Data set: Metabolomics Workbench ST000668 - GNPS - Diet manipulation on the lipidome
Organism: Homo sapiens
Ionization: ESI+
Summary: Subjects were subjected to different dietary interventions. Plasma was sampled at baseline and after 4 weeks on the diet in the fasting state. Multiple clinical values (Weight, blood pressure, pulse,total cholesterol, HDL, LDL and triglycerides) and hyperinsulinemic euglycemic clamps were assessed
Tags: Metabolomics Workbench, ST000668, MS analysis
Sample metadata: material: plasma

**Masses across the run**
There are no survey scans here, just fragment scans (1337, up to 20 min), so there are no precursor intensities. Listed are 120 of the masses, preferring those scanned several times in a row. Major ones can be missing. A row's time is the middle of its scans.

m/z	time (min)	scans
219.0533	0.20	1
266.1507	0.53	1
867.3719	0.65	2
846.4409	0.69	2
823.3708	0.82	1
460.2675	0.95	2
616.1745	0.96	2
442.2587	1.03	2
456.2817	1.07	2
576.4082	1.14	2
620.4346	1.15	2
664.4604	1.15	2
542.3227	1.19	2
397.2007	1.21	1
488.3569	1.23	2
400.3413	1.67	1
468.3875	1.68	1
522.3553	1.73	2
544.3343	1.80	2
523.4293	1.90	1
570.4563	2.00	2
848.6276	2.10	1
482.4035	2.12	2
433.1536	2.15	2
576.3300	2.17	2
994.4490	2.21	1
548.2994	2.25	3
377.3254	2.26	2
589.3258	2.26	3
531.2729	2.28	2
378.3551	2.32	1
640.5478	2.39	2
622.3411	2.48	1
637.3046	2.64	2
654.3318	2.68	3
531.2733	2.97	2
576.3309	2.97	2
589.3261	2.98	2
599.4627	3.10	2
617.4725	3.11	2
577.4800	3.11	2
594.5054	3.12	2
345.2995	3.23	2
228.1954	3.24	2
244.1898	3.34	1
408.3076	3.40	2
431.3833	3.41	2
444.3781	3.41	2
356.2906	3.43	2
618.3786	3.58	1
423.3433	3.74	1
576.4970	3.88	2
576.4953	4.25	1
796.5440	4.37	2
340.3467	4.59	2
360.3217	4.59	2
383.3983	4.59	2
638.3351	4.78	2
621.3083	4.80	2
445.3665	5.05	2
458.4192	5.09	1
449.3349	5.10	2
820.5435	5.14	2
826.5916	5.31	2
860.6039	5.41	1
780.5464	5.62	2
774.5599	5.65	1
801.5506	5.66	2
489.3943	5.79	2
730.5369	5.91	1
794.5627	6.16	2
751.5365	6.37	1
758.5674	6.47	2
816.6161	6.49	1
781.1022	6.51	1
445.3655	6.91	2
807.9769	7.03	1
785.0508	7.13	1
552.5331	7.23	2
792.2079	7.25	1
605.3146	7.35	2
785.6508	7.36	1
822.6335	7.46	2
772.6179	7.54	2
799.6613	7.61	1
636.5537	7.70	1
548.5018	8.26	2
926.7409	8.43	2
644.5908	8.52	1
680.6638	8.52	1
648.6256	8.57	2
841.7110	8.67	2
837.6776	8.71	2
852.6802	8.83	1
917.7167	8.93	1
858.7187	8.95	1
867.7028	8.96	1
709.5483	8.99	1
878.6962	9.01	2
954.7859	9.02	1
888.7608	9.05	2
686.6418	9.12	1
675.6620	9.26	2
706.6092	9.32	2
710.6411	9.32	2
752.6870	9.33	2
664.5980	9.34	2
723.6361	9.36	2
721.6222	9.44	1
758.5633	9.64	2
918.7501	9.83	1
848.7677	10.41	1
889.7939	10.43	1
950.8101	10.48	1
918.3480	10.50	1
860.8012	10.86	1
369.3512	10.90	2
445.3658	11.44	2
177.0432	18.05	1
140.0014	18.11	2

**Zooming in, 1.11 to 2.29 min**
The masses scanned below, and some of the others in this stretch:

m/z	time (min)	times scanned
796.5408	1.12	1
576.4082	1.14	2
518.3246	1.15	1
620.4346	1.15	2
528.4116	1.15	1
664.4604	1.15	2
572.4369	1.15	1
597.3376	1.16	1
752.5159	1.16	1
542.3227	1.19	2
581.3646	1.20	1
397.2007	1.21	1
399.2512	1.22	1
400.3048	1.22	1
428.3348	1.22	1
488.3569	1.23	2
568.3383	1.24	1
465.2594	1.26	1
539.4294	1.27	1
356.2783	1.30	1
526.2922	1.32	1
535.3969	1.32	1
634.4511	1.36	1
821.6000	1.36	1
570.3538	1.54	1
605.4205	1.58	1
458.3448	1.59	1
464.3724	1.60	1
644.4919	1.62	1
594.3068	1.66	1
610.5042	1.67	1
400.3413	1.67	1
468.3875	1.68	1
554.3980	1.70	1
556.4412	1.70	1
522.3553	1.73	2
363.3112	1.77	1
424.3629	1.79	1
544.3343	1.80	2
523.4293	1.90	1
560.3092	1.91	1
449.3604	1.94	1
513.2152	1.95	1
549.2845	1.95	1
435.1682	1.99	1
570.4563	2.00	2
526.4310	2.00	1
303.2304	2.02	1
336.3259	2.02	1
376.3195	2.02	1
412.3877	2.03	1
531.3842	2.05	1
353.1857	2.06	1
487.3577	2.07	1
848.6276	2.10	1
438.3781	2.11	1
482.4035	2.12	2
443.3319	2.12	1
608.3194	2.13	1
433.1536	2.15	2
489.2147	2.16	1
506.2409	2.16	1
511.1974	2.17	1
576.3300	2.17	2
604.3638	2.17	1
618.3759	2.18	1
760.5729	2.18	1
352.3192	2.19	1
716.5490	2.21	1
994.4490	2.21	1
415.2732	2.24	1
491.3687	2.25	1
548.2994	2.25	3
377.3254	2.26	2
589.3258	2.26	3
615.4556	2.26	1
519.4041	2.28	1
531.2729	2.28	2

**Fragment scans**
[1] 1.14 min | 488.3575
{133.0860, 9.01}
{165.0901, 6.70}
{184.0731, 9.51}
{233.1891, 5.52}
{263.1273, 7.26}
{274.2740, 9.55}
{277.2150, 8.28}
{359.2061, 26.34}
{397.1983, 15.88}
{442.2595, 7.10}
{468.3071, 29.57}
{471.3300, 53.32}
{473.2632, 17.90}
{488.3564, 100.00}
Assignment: Tentative formulas, best first: C26H50NO7+ 0.71. The first would be C26H46O7 as [M+NH4]+. Under C26H50NO7+: fragments: 471.3300 C26H47O7+, 359.2061 C18H31O7+, 274.2740 C16H36NO2+, 263.1273 C15H19O4+, 233.1891 C16H25O+, 165.0901 C10H13O2+.

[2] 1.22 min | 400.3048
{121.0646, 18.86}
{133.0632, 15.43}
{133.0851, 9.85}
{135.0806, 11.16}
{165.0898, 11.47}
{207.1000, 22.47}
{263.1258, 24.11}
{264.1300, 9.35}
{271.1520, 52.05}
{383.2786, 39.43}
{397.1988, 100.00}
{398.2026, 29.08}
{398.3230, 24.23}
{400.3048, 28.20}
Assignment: Mass differences fit NH3 to 383.2786. Low-mass fragments fit 135.0806 C9H11O+.

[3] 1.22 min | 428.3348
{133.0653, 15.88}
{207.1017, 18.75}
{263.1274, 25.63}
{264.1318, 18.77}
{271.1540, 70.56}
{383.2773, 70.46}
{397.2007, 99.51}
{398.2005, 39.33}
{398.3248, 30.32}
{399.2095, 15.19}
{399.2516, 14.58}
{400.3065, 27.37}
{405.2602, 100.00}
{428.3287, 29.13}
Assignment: Mass differences fit CH2O to 398.3248, C2H7N to 383.2773.

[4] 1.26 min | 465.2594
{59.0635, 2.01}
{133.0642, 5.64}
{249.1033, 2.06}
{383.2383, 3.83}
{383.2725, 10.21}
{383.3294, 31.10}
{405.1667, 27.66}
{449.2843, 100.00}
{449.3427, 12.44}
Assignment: Best ion formula, uncertain: C24H42KO6+. This ion alone may not settle the call. Much of the strong signal is not assigned to this ion.

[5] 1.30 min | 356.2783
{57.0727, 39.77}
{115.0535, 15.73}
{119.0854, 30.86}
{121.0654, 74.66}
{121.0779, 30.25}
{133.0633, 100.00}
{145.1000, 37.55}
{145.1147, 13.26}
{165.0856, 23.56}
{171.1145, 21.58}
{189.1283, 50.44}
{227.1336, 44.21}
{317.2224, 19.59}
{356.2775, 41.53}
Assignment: Low-mass fragments fit 121.0654 C8H9O+, 119.0854 C9H11+, 115.0535 C9H7+.

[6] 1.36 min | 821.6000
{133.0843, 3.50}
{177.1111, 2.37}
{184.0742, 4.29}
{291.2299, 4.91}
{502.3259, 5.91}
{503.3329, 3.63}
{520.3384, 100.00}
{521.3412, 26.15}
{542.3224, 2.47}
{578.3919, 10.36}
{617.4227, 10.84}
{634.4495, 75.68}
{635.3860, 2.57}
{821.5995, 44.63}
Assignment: A weak lead: PS 37:1, C43H82NO10P, [M+NH4]+.

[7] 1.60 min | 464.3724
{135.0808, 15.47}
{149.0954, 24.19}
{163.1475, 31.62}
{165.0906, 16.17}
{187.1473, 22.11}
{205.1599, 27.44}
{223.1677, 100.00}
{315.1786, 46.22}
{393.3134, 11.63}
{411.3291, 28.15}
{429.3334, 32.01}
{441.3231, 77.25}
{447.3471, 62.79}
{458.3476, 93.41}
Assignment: Mass differences fit NH3 to 447.3471. Low-mass fragments fit 163.1475 C12H19+, 135.0808 C9H11O+.

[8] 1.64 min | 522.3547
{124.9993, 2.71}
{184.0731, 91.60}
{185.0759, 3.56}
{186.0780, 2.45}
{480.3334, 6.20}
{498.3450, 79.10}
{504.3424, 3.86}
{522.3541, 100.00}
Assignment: Composition C26H53NO7P+; not identified further. Estimated probability 0.99. Class: Glycerophospholipids.
Fragment ions: 522.3541: precursor; 504.3424: C26H51NO6P+; 184.0731: C5H15NO4P+

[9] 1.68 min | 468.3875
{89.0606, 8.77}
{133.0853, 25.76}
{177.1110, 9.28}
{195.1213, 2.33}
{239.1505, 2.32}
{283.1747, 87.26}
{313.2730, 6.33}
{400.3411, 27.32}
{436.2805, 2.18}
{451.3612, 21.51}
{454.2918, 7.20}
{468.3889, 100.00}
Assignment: Composition C24H54NO7+; not identified further. Estimated probability 1.00. Class: Organooxygen compounds.
Fragment ions: 468.3889: precursor; 451.3612: C24H51O7+; 400.3411: C23H46NO4+; 283.1747: C12H27O7+

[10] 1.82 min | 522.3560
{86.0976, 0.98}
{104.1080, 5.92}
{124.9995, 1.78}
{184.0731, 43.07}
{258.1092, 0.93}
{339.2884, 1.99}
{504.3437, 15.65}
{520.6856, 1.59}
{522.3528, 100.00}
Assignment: Level 3: LPC 18:1 | C26H52NO7P | [M+H]+.
Fragment ions: 522.3528: precursor; 504.3437: C26H51NO6P+; 339.2884: C21H39O3+; 184.0731: C5H15NO4P+; 124.9995: C2H6O4P+

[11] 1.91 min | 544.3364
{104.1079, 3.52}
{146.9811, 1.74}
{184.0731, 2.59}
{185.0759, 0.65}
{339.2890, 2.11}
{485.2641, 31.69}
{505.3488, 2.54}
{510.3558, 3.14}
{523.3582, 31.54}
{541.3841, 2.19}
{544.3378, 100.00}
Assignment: Likely formula C26H52NO7P ([M+Na]+, ion C26H52NNaO7P+). A better scan would help confirm this. Estimated probability 0.92.
Fragment ions: 544.3378: precursor; 485.2641: C23H43NaO7P+; 339.2890: C21H39O3+; 146.9811: C2H5NaO4P+; 104.1079: C5H14NO+

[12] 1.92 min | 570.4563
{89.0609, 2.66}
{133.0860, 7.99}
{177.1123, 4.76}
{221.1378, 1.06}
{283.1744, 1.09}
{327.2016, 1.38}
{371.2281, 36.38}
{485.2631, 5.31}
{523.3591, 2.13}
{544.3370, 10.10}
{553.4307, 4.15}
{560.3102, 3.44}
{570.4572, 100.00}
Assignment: Likely formula C29H60O9 ([M+NH4]+, ion C29H64NO9+). Estimated probability 0.92.
Structure candidates for C29H60O9 [M+NH4]+, most likely first: CCCCCCCCCCCC(C)OCCOCCOCCOCCOCCOCCOCCOCCO, p=23%; CCCCCCCCCCCCCOCCOCCOCCOCCOCCOCCOCCOCCO, p=6%; CCCCCCC(CCCCCC)OCCOCCOCCOCCOCCOCCOCCOCCO (in silico), p=3%; something else, p=68%
Fragment ions: 570.4572: precursor; 553.4307: C29H61O9+; 371.2281: C16H35O9+; 177.1123: C8H17O4+; 133.0860: C6H13O3+

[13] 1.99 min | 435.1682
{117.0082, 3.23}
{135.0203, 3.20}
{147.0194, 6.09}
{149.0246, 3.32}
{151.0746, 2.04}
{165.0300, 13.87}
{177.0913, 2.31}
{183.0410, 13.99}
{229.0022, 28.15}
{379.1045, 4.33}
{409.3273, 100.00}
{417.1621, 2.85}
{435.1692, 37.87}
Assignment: Composition C19H33O7P2+; not identified further. A better scan would help confirm this. Much of the strong signal is not assigned to this ion.

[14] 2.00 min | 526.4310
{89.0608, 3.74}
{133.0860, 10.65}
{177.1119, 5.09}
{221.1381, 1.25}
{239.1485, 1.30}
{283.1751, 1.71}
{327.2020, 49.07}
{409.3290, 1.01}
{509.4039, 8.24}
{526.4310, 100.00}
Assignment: Likely formula C27H56O8 ([M+NH4]+, ion C27H60NO8+). Estimated probability 0.92.
Fragment ions: 526.4310: precursor; 509.4039: C27H57O8+; 327.2020: C14H31O8+

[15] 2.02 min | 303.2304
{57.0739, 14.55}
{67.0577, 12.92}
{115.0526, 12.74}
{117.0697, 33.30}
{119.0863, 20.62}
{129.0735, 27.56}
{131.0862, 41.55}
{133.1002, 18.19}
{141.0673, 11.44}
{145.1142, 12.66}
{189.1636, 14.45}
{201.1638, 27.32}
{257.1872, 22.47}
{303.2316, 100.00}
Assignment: Composition C20H31O2+; not identified further.

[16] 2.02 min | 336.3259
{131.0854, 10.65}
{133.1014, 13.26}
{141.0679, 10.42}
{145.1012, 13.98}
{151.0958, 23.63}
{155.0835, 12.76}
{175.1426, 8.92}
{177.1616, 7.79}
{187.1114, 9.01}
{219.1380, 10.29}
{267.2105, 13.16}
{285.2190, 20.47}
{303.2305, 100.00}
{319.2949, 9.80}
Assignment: Best ion formula, uncertain: C22H42NO+. A better scan would help confirm this. Much of the strong signal is not assigned to this ion.

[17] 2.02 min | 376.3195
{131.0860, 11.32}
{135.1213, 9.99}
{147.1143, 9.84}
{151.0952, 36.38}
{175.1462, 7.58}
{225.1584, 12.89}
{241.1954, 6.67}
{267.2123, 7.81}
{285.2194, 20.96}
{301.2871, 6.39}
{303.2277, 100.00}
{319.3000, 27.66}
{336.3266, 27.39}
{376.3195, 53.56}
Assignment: Best ion formula, uncertain: C24H42NO2+. Much of the strong signal is not assigned to this ion.

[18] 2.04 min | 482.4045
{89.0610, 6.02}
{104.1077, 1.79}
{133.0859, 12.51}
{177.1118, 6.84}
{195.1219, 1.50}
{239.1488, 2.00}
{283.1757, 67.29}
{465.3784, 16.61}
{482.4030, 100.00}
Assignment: Likely formula C25H52O7 ([M+NH4]+, ion C25H56NO7+). Estimated probability 0.94.
Structure candidates for C25H52O7 [M+NH4]+, most likely first: CCCCCCCCCCCCCOCCOCCOCCOCCOCCOCCO, p=22%; CCCCCCCCCCCC(C)OCCOCCOCCOCCOCCOCCO (in silico), p=10%; something else, p=68%
Fragment ions: 482.4030: precursor; 465.3784: C25H53O7+; 283.1757: C12H27O7+

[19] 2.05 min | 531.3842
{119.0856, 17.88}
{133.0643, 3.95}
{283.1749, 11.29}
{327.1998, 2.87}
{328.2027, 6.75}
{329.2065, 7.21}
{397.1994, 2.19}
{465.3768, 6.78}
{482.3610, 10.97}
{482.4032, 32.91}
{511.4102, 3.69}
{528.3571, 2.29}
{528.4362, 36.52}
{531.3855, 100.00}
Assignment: Composition C27H56NaO8+; not identified further. This ion alone may not settle the call.

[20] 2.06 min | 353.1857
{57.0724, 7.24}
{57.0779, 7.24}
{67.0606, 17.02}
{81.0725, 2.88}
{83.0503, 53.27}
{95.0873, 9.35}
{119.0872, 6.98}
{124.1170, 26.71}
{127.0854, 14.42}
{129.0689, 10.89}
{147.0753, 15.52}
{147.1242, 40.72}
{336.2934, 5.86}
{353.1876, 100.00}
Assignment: Best ion formula, uncertain: C21H25N2O3+. A better scan would help confirm this.

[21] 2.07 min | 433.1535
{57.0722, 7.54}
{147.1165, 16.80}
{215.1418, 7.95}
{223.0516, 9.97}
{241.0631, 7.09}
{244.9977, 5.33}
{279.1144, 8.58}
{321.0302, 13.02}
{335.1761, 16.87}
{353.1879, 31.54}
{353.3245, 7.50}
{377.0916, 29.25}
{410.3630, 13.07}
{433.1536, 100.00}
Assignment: Mass differences fit C4H8 to 377.0916, HPO3 to 353.1879, H3PO4 to 335.1761. Low-mass fragments fit 147.1165 C11H15+.

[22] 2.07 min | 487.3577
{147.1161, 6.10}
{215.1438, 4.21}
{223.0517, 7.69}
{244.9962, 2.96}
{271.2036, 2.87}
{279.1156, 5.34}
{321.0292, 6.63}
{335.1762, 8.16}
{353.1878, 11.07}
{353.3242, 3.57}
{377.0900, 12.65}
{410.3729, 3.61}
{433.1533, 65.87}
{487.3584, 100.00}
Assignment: Appears at about the same time as scan 18, and the two masses fit one molecule, C25H52O7, as [M+NH4]+ there and [M+Na]+ here. So this ion is probably C25H52NaO7+.

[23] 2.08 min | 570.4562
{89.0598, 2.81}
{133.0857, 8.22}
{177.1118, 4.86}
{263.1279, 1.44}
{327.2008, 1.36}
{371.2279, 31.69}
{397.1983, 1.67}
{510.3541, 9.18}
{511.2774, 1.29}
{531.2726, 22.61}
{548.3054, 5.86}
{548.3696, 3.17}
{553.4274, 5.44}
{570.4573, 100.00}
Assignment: Likely formula C29H60O9 ([M+NH4]+, ion C29H64NO9+).

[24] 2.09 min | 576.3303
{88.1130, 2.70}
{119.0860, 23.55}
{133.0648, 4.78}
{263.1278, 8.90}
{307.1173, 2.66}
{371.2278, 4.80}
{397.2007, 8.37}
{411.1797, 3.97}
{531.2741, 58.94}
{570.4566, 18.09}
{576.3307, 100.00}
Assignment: Mass differences fit C2H7N to 531.2741. Low-mass fragments fit 119.0860 C9H11+.

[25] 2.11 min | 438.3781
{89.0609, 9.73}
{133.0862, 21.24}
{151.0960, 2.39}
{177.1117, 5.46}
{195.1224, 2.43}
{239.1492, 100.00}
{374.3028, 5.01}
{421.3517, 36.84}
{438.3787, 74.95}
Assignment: Likely formula C23H48O6 ([M+NH4]+, ion C23H52NO6+). Estimated probability 0.98.
Structure candidates for C23H48O6 [M+NH4]+, most likely first: 2-[2-[2-[2-(2-tridecoxyethoxy)ethoxy]ethoxy]ethoxy]ethanol, CCCCCCCCCCCCCOCCOCCOCCOCCOCCO, p=20%; CCCCCCCCCCCC(C)OCCOCCOCCOCCOCCO (in silico), p=8%; CC(C)CC(C)CCCC(C)CCOCCOCCOCCOCCOCCO, p=3%; something else, p=69%
Fragment ions: 438.3787: precursor; 421.3517: C23H49O6+; 239.1492: C10H23O6+

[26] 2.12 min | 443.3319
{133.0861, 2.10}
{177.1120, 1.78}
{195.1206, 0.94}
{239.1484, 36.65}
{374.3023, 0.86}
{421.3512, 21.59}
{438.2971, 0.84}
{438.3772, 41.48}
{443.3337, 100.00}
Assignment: Comes out with scan 25, and the two masses fit one molecule, C23H48O6, as [M+NH4]+ there and [M+Na]+ here. So this ion is probably C23H48NaO6+.

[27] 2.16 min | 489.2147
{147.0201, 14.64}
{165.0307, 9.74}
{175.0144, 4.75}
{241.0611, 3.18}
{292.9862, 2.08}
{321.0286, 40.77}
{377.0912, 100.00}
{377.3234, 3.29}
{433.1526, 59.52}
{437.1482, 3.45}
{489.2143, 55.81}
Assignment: Tentative formulas, best first: C28H35NaO4P+ 0.09. Mass differences fit C4H8 to 433.1526.

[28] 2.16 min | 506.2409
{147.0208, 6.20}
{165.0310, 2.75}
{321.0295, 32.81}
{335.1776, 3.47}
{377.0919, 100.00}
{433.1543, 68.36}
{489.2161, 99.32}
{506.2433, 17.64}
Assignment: Likely formula C23H38O7P2 ([M+NH4]+, ion C23H42NO7P2+). Estimated probability 0.81.
Structure candidates for C23H38O7P2 [M+NH4]+, most likely first: CC(C)(C)c1cc(C(C)(C)C)c(OP2OCC3(CO2)COP(=O)(O)OC3)c(C(C)(C)C)c1 (in silico), p=18%; something else, p=82%
Fragment ions: 506.2433: precursor; 489.2161: C23H39O7P2+; 433.1543: C19H31O7P2+; 377.0919: C15H23O7P2+; 321.0295: C11H15O7P2+; 147.0208: C5H8O3P+

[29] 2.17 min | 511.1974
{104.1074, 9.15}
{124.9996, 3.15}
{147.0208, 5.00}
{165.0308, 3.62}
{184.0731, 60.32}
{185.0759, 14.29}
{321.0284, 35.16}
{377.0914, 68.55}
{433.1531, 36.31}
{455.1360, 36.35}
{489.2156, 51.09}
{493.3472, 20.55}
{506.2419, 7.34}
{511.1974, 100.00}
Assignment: Comes out with scan 28, and together they fit one molecule, C23H38O7P2, as [M+NH4]+ there and [M+Na]+ here. From this scan alone: Mass differences fit C4H8 to 455.1360, C6H6 to 433.1531. Low-mass fragments fit 104.1074 C5H14NO+.

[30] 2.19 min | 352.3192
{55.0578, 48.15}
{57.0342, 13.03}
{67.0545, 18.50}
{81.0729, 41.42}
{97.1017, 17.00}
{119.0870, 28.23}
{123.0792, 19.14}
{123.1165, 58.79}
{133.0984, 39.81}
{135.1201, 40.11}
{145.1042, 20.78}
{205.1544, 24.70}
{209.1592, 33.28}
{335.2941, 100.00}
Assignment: Mass differences fit NH3 to 335.2941. Low-mass fragments fit 123.1165 C9H15+, 97.1017 C7H13+, 67.0545 C5H7+, 57.0342 C3H5O+.

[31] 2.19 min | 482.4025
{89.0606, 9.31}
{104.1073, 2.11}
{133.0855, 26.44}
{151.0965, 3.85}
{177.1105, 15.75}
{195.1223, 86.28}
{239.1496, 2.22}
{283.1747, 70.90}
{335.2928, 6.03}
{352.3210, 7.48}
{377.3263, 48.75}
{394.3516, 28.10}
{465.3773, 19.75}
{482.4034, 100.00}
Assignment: Likely formula C25H52O7 ([M+NH4]+, ion C25H56NO7+). Estimated probability 0.86.
Structure candidates for C25H52O7 [M+NH4]+, most likely first: CCCCCCCCCCCCCOCCOCCOCCOCCOCCOCCO, p=22%; CCCCCCCCCCCC(C)OCCOCCOCCOCCOCCOCCO (in silico), p=10%; something else, p=68%
Fragment ions: 482.4034: precursor; 465.3773: C25H53O7+; 377.3263: C21H45O5+; 352.3210: C22H42NO2+; 335.2928: C22H39O2+; 283.1747: C12H27O7+; 195.1223: C8H19O5+; 151.0965: C6H15O4+

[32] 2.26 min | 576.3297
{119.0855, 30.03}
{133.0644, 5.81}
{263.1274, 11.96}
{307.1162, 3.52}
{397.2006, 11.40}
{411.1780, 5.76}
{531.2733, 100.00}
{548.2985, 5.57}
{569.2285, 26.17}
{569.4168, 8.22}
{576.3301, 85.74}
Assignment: Tentative formulas, best first: C35H46NO6+ 0.38; C28H51NO9P+ 0.11. Mass differences fit C2H7N to 531.2733. Low-mass fragments fit 119.0855 C9H11+.

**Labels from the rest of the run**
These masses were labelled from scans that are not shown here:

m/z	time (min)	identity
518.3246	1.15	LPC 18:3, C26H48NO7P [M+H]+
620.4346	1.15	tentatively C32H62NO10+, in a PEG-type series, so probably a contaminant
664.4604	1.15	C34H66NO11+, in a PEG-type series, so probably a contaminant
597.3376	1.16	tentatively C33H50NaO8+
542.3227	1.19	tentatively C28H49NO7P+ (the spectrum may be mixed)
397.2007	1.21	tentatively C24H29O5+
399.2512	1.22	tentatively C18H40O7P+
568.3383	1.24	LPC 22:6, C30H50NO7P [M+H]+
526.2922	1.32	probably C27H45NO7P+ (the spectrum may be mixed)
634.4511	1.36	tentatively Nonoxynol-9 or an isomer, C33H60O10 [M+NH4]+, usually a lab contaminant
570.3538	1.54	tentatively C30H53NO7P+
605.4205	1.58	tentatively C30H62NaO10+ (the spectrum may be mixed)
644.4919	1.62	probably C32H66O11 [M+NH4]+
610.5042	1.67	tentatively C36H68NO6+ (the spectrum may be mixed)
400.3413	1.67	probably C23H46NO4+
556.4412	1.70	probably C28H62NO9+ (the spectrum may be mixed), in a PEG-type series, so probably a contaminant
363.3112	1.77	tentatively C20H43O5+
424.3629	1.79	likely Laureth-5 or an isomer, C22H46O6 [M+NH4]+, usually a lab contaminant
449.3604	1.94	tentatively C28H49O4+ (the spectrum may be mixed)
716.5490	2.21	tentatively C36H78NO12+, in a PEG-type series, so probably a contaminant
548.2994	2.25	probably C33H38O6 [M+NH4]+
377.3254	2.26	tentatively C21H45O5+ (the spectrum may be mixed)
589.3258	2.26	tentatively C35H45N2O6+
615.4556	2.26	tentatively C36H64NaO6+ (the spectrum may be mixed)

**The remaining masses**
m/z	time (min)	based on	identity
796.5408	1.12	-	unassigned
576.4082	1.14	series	likely a PEG-type polymer or detergent, in a series 44.026 Da apart in neutral mass
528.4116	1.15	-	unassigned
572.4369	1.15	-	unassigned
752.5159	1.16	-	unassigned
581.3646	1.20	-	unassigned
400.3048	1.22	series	likely a PEG-type polymer or detergent, in a series 44.026 Da apart in neutral mass
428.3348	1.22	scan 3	unassigned
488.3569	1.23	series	likely a PEG-type polymer or detergent, in a series 44.026 Da apart in neutral mass
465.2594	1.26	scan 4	tentatively C24H42KO6+ (the spectrum may be mixed)
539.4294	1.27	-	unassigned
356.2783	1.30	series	likely a PEG-type polymer or detergent, in a series 44.026 Da apart in neutral mass
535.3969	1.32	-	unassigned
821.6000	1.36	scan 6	tentatively PS 37:1, C43H82NO10P [M+NH4]+
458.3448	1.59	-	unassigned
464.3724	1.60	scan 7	unassigned
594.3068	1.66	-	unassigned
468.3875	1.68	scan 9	C24H54NO7+, in a PEG-type series, so probably a contaminant
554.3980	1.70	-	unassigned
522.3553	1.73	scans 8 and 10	LPC 18:1, C26H52NO7P [M+H]+
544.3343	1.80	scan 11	probably C26H52NO7P [M+Na]+
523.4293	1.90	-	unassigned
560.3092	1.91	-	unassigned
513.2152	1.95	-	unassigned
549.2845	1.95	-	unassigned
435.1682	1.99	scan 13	probably C19H33O7P2+ (the spectrum may be mixed)
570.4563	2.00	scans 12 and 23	probably C29H60O9 [M+NH4]+, in a PEG-type series, so probably a contaminant
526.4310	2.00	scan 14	probably C27H56O8 [M+NH4]+, in a PEG-type series, so probably a contaminant
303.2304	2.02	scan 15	probably C20H31O2+
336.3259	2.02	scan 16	tentatively C22H42NO+ (the spectrum may be mixed)
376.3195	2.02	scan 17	tentatively C24H42NO2+ (the spectrum may be mixed)
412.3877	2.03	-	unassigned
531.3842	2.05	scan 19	probably C27H56NaO8+
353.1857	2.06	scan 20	tentatively C21H25N2O3+
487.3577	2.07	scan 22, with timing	probably [M+Na]+ of the molecule that gives 482.4035 (C25H52O7), in a PEG-type series, so probably a contaminant
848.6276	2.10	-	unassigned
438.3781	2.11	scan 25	probably C23H48O6 [M+NH4]+, in a PEG-type series, so probably a contaminant
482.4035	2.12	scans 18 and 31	probably C25H52O7 [M+NH4]+, in a PEG-type series, so probably a contaminant
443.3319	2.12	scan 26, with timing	probably [M+Na]+ of the molecule that gives 438.3781 (C23H48O6), in a PEG-type series, so probably a contaminant
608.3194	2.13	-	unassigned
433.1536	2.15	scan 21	unassigned
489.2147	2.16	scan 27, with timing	probably [M+H]+ of the molecule that gives 506.2409 (C23H38O7P2)
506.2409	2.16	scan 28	probably C23H38O7P2 [M+NH4]+
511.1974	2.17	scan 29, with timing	probably [M+Na]+ of the molecule that gives 506.2409 (C23H38O7P2)
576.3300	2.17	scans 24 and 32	unassigned
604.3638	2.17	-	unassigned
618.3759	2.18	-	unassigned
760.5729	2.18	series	likely a PEG-type polymer or detergent, in a series 44.026 Da apart in neutral mass
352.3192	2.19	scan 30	unassigned
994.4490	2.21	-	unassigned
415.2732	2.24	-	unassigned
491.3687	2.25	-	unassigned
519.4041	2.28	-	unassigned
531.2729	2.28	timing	probably [M+H]+ of the molecule that gives 548.2994 (C33H38O6)

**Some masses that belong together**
- At 2.11 min, 2 masses probably come from one molecule, C23H48O6, in a PEG-type series, so probably a contaminant: 438.3781 [M+NH4]+ and 443.3319 [M+Na]+.
- At 2.12 min, 2 masses probably come from one molecule, C25H52O7, in a PEG-type series, so probably a contaminant: 482.4035 [M+NH4]+ and 487.3577 [M+Na]+.
- At 2.16 min, 3 masses probably come from one molecule, C23H38O7P2: 506.2409 [M+NH4]+, 489.2147 [M+H]+ and 511.1974 [M+Na]+.
- At 2.25 min, 2 masses probably come from one molecule, C33H38O6: 548.2994 [M+NH4]+ and 531.2729 [M+H]+.